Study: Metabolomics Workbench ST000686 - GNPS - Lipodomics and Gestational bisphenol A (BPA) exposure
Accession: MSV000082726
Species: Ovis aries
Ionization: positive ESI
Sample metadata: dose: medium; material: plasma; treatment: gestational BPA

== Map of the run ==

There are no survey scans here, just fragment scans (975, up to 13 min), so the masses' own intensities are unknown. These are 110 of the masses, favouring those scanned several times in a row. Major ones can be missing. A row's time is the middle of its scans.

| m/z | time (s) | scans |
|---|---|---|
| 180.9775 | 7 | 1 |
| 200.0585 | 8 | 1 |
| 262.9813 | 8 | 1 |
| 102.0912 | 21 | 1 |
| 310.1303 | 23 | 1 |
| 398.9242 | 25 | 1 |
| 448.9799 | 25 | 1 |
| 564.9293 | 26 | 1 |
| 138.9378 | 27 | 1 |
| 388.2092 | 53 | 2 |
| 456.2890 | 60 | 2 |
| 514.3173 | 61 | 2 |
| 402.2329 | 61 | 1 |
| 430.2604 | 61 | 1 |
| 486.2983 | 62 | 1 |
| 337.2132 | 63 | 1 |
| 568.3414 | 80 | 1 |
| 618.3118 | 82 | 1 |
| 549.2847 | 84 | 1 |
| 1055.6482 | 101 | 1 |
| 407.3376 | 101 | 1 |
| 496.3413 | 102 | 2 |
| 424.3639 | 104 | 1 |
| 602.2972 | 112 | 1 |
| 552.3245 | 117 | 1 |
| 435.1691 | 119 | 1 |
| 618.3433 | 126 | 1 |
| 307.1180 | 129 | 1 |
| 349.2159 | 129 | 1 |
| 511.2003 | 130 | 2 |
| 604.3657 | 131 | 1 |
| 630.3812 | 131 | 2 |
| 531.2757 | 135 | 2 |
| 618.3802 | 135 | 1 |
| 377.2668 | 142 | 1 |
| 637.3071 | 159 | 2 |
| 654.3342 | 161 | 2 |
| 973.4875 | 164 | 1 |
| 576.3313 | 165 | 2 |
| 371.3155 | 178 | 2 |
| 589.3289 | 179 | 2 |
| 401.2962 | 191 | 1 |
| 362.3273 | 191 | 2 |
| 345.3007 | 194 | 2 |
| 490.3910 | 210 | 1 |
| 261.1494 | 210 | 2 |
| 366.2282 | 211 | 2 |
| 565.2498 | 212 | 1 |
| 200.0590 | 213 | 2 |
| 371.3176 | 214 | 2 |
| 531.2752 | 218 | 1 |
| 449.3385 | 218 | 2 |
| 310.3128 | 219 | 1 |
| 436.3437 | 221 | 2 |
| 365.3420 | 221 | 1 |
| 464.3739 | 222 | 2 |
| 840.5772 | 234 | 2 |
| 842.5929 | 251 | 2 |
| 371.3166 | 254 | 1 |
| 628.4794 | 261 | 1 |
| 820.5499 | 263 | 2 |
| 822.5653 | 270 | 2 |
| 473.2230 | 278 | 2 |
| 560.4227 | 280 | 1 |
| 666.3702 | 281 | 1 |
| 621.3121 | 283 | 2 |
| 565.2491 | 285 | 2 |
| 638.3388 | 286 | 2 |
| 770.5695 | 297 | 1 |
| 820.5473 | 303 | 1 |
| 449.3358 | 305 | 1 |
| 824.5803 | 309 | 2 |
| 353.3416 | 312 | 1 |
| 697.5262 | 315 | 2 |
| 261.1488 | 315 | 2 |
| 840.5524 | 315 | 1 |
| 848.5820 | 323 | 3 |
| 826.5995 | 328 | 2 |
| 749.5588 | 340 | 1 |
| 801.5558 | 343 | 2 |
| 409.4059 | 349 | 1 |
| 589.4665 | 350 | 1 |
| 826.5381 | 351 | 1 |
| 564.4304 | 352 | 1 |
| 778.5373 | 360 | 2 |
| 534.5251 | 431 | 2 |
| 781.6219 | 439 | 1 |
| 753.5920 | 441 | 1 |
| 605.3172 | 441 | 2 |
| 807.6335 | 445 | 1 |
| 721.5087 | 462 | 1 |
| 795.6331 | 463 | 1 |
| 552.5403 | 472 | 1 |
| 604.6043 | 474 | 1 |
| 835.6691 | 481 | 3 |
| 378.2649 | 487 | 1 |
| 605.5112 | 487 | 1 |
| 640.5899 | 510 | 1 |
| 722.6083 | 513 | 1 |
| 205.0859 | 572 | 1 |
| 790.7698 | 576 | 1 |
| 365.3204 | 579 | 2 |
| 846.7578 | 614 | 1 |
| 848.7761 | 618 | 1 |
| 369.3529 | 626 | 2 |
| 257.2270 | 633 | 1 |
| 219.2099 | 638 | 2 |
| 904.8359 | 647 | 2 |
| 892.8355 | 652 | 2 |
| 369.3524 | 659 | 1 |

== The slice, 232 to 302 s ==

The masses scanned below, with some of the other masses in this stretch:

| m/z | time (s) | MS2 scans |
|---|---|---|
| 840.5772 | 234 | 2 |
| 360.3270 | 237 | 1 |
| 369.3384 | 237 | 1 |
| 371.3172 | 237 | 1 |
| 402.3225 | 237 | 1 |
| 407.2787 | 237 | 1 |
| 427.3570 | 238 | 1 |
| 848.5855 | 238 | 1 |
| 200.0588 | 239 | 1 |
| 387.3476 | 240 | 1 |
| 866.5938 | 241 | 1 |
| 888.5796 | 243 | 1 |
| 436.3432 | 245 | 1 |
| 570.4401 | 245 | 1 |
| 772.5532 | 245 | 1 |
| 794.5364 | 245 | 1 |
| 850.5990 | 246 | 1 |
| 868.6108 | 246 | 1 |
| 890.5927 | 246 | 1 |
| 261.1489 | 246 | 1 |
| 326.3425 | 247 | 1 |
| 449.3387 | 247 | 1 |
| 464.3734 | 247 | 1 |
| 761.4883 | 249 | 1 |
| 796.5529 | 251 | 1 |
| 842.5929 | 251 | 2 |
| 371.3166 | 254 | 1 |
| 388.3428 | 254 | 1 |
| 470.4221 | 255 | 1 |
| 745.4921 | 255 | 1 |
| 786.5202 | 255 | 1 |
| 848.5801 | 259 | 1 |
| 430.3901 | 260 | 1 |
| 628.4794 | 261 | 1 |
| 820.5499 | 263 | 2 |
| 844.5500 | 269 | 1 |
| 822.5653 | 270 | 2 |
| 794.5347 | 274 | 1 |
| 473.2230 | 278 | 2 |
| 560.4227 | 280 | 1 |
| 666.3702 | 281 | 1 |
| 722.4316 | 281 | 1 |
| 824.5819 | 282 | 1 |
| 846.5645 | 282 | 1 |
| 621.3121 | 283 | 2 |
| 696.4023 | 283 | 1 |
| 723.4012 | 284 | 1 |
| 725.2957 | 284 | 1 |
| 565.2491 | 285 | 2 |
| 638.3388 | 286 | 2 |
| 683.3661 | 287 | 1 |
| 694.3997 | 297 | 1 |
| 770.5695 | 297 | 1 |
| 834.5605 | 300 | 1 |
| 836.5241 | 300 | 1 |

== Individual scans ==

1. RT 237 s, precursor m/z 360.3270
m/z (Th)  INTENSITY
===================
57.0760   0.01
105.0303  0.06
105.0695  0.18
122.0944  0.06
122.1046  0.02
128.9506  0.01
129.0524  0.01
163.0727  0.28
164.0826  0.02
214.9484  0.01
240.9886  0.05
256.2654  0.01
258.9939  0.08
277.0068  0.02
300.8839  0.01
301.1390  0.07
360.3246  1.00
The ion is C24H42NO+. A better scan would help confirm this.

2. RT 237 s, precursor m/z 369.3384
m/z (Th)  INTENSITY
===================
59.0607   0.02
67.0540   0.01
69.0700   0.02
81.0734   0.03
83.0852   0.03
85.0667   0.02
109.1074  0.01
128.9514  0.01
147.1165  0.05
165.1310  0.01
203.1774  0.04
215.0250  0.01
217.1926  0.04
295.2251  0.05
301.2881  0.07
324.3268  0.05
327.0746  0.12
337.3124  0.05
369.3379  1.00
Best ion formula, uncertain: C23H45O3+. A better scan would help confirm this.

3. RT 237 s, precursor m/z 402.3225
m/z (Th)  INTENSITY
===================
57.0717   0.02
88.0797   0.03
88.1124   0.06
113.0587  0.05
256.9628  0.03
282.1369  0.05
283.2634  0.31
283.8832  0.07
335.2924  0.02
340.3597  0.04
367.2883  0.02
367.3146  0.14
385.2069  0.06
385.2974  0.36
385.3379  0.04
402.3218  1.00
Best ion formula, uncertain: C22H44NO5+.
Peaks: 402.3218: precursor; 385.2974: C22H41O5+ (NH3 lost); 283.2634: C18H35O2+ (C4H9NO3 lost); 113.0587: C6H9O2+; 88.1124: C5H14N+

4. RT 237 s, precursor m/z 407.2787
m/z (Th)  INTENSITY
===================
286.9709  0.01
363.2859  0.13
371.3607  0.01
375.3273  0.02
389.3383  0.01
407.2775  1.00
Best ion formula, uncertain: C22H40NaO5+.
Peaks: 407.2775: precursor; 363.2859: C21H40NaO3+ (CO2 lost)

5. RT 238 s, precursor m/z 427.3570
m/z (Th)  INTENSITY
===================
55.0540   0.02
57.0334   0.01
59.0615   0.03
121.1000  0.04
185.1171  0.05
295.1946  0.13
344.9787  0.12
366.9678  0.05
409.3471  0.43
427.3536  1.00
Best ion formula, uncertain: C29H47O2+.
Peaks: 427.3536: precursor; 409.3471: C29H45O+ (H2O lost); 121.1000: C9H13+; 55.0540: C4H7+

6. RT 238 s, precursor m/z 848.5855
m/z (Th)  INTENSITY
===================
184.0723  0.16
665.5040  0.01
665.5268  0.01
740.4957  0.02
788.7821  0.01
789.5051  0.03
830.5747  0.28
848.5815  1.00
Precursor loses H2O to 830.5747, C3H9N to 789.5051.

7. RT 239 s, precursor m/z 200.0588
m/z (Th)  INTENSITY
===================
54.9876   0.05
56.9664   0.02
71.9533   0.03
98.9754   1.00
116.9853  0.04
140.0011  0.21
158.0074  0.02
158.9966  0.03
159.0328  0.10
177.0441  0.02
Likely calcium adduct ion: CaC7H14NO3+.

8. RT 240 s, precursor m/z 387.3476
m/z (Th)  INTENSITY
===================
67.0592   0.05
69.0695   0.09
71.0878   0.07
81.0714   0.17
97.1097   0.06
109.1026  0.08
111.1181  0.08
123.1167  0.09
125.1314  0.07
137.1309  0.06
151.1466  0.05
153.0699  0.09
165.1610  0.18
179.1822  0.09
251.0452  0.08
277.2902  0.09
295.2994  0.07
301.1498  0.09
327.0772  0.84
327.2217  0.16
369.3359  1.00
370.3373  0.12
Best ion formula, uncertain: C23H47O4+.

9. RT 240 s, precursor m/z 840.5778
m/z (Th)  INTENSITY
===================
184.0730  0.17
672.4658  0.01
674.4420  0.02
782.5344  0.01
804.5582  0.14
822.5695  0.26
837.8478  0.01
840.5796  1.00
Best ion formula, uncertain: C46H83NO10P+. This ion alone may not settle the call.
Peaks: 840.5796: precursor; 822.5695: C46H81NO9P+ (H2O lost); 674.4420: C35H65NO9P+ (C11H18O lost); 184.0730: C5H15NO4P+

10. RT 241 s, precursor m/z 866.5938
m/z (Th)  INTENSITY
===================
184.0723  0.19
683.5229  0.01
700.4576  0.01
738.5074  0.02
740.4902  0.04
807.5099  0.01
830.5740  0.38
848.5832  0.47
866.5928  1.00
A weak lead: PC 40:6;O2, C48H84NO10P, [M+H]+.
Peaks: 866.5928: precursor; 848.5832: C48H83NO9P+ (H2O lost); 740.4902: C40H71NO9P+ (C8H14O lost); 184.0723: C5H15NO4P+

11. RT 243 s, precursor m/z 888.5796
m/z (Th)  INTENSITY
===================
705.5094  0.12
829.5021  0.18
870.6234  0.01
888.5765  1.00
Comes out with scan 10, and together they fit one molecule, C48H84NO10P, as [M+H]+ there and [M+Na]+ here. The ion is then C48H84NNaO10P+.
Peaks: 888.5765: precursor; 829.5021: C45H75NaO10P+ (C3H9N lost)

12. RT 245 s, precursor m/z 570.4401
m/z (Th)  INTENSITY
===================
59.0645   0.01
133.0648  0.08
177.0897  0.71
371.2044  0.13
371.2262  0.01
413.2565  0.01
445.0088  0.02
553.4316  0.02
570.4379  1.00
Tentative formulas, best first: C32H60NO7+, score 0.27.

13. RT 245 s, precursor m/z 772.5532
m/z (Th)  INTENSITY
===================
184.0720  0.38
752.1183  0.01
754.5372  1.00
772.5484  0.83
Likely the lipid PC 34:3;O (C42H78NO9P, [M+H]+). This ion alone may not settle the call.
Peaks: 772.5484: precursor; 754.5372: C42H77NO8P+ (H2O lost); 184.0720: C5H15NO4P+

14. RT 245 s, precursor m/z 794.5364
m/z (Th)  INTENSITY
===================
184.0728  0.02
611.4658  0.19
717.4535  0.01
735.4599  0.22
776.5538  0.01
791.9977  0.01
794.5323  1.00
Appears at about the same time as scan 13, and the two masses fit one molecule, C42H78NO9P, as [M+H]+ there and [M+Na]+ here. Likely the lipid PC 34:3;O (C42H78NO9P, [M+Na]+).
Peaks: 794.5323: precursor; 735.4599: C39H69NaO9P+ (C3H9N lost)

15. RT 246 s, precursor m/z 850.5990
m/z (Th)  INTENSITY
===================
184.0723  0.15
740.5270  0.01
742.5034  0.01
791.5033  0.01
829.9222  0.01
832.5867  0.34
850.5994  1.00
Likely the lipid PC 40:6;O (C48H84NO9P, [M+H]+).
Peaks: 850.5994: precursor; 832.5867: C48H83NO8P+ (H2O lost); 184.0723: C5H15NO4P+

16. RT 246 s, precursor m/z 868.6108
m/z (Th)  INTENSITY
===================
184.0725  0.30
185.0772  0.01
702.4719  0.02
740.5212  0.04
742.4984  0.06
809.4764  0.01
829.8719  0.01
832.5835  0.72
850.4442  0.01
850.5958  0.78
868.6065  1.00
A weak lead: PC 40:5;O2, C48H86NO10P, [M+H]+. This ion alone may not settle the call.
Peaks: 868.6065: precursor; 850.5958: C48H85NO9P+ (H2O lost); 832.5835: C48H83NO8P+ (2 H2O lost); 742.4984: C40H73NO9P+ (C8H14O lost); 740.5212: C41H75NO8P+ (C7H12O2 lost); 184.0725: C5H15NO4P+

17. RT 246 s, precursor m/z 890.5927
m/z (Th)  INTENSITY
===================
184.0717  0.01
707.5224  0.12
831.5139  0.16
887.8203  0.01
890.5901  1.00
Comes out with scan 16, and together they fit one molecule, C48H86NO10P, as [M+H]+ there and [M+Na]+ here. A weak lead: PC 40:5;O2, C48H86NO10P, [M+Na]+.
Peaks: 890.5901: precursor; 831.5139: C45H77NaO10P+ (C3H9N lost)

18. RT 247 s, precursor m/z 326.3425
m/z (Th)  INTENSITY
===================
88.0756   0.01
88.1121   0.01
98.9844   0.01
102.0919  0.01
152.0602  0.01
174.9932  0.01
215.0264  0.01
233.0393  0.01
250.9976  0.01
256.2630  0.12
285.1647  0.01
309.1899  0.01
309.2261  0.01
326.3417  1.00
Tentatively amylamine-C16:0, CCCCCCCCCCCCCCCC(=O)NCCCCC or a related isomer (C21H43NO, [M+H]+).
Ranked candidates for C21H43NO [M+H]+: amylamine-C16:0, CCCCCCCCCCCCCCCC(=O)NCCCCC, p=0.13; N-(3-methylbutyl)hexadecanamide, CCCCCCCCCCCCCCCC(=O)NCCC(C)C, p=0.13; other, p=0.74
Peaks: 326.3417: precursor; 256.2630: C16H34NO+ (C5H10 lost); 102.0919: C5H12NO+; 88.1121: C5H14N+; 88.0756: C4H10NO+

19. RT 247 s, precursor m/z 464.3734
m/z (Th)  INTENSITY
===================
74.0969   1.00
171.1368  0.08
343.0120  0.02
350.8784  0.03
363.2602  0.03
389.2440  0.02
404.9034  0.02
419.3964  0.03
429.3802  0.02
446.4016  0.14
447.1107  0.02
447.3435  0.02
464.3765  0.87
Best ion formula, uncertain: C28H50NO4+. A better scan would help confirm this.
Peaks: 464.3765: precursor; 171.1368: C10H19O2+; 74.0969: C4H12N+

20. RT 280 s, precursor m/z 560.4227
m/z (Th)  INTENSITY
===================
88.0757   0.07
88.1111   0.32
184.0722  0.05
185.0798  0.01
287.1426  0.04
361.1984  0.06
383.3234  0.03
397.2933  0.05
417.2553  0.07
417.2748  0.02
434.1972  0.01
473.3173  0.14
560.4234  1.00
Fragments with one fitting formula: 88.1111 C5H14N+, 88.0757 C4H10NO+.

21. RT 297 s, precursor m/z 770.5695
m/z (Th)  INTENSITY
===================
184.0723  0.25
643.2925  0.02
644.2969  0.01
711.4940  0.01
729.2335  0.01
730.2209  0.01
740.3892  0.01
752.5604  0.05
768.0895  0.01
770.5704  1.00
Best ion formula, uncertain: C43H81NO8P+.
Peaks: 770.5704: precursor; 752.5604: C43H79NO7P+ (H2O lost); 184.0723: C5H15NO4P+

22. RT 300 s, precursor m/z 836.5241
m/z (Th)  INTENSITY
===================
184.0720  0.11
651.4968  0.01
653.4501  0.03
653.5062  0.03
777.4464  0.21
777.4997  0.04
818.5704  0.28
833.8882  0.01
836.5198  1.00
Best ion formula, uncertain: C44H80KNO9P+. This ion alone may not settle the call.
Peaks: 836.5198: precursor; 777.4464: C41H71KO9P+ (C3H9N lost)

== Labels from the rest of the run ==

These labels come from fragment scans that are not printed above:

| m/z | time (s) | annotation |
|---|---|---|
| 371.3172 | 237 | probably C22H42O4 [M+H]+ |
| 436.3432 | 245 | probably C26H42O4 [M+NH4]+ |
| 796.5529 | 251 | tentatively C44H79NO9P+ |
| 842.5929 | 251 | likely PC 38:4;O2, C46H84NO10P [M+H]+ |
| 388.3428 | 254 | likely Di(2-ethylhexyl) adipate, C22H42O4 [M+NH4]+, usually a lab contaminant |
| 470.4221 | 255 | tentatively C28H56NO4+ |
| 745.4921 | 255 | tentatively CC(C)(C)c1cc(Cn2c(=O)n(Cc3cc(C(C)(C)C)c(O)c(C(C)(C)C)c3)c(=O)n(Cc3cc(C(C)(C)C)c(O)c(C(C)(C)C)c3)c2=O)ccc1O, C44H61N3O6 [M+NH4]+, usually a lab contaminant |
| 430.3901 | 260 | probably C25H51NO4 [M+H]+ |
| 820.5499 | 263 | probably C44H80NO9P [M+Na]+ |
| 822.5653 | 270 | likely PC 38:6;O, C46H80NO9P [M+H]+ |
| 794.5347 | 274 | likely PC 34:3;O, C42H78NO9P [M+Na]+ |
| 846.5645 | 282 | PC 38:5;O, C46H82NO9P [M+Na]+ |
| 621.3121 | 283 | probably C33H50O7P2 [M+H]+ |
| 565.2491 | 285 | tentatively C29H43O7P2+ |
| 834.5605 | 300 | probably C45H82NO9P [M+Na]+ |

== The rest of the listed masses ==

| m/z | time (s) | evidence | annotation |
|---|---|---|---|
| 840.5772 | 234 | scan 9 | tentatively C46H83NO10P+ |
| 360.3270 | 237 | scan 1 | probably C24H42NO+ |
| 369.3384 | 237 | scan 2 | tentatively C23H45O3+ |
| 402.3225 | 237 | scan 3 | tentatively C22H44NO5+ |
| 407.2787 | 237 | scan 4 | tentatively C22H40NaO5+ |
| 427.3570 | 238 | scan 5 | tentatively C29H47O2+ |
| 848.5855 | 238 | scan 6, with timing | probably [M+H-H2O]+ of the molecule that gives 866.5938 (tentatively PC 40:6;O2) |
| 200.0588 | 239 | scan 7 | probably a calcium adduct ion |
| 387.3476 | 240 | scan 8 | tentatively C23H47O4+ |
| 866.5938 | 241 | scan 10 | tentatively PC 40:6;O2, C48H84NO10P [M+H]+ |
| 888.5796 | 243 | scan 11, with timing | probably [M+Na]+ of the molecule that gives 866.5938 (tentatively PC 40:6;O2) |
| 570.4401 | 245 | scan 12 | not assigned |
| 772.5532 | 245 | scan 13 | likely PC 34:3;O, C42H78NO9P [M+H]+ |
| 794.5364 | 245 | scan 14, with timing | probably [M+Na]+ of the molecule that gives 772.5532 (likely PC 34:3;O) |
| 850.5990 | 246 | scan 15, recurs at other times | likely PC 40:6;O, C48H84NO9P [M+H]+ (perhaps background, or a peak's tail) |
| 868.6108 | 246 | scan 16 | tentatively PC 40:5;O2, C48H86NO10P [M+H]+ |
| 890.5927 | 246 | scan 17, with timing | probably [M+Na]+ of the molecule that gives 868.6108 (tentatively PC 40:5;O2) |
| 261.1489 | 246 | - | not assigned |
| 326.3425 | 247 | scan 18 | tentatively amylamine-C16:0 or an isomer, C21H43NO [M+H]+, usually a lab contaminant |
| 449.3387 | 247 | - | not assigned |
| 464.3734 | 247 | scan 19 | tentatively C28H50NO4+ |
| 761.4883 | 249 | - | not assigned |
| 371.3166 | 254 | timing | probably [M+H]+ of the molecule that gives 388.3428 (likely Di(2-ethylhexyl) adipate), usually a lab contaminant |
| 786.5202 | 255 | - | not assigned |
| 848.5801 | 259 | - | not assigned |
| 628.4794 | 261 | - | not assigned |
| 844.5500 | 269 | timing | probably [M+Na]+ of the molecule that gives 822.5653 (likely PC 38:6;O) |
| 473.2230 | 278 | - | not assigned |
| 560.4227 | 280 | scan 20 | not assigned |
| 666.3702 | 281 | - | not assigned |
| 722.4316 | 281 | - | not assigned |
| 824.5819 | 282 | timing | probably [M+H]+ of the molecule that gives 846.5645 (PC 38:5;O) |
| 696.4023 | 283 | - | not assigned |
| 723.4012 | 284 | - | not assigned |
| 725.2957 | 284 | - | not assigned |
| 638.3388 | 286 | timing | probably [M+NH4]+ of the molecule that gives 621.3121 (C33H50O7P2) |
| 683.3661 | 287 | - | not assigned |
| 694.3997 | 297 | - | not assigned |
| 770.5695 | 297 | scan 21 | tentatively C43H81NO8P+ |
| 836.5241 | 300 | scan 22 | tentatively C44H80KNO9P+ |

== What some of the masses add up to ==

- At 241 s, 3 masses probably come from one molecule, tentatively PC 40:6;O2 (C48H84NO10P): 866.5938 [M+H]+, 888.5796 [M+Na]+ and 848.5855 [M+H-H2O]+.
- At 245 s, 2 masses probably come from one molecule, likely PC 34:3;O (C42H78NO9P): 772.5532 [M+H]+ and 794.5364 [M+Na]+.
- At 246 s, 2 masses probably come from one molecule, tentatively PC 40:5;O2 (C48H86NO10P): 868.6108 [M+H]+ and 890.5927 [M+Na]+.
- At 254 s, 2 masses probably come from one molecule, likely Di(2-ethylhexyl) adipate (C22H42O4), usually a lab contaminant: 388.3428 [M+NH4]+ and 371.3166 [M+H]+.
- At 270 s, 2 masses probably come from one molecule, likely PC 38:6;O (C46H80NO9P): 822.5653 [M+H]+ and 844.5500 [M+Na]+.
- At 282 s, 2 masses probably come from one molecule, PC 38:5;O (C46H82NO9P): 846.5645 [M+Na]+ and 824.5819 [M+H]+.
- At 283 s, 2 masses probably come from one molecule, C33H50O7P2: 621.3121 [M+H]+ and 638.3388 [M+NH4]+.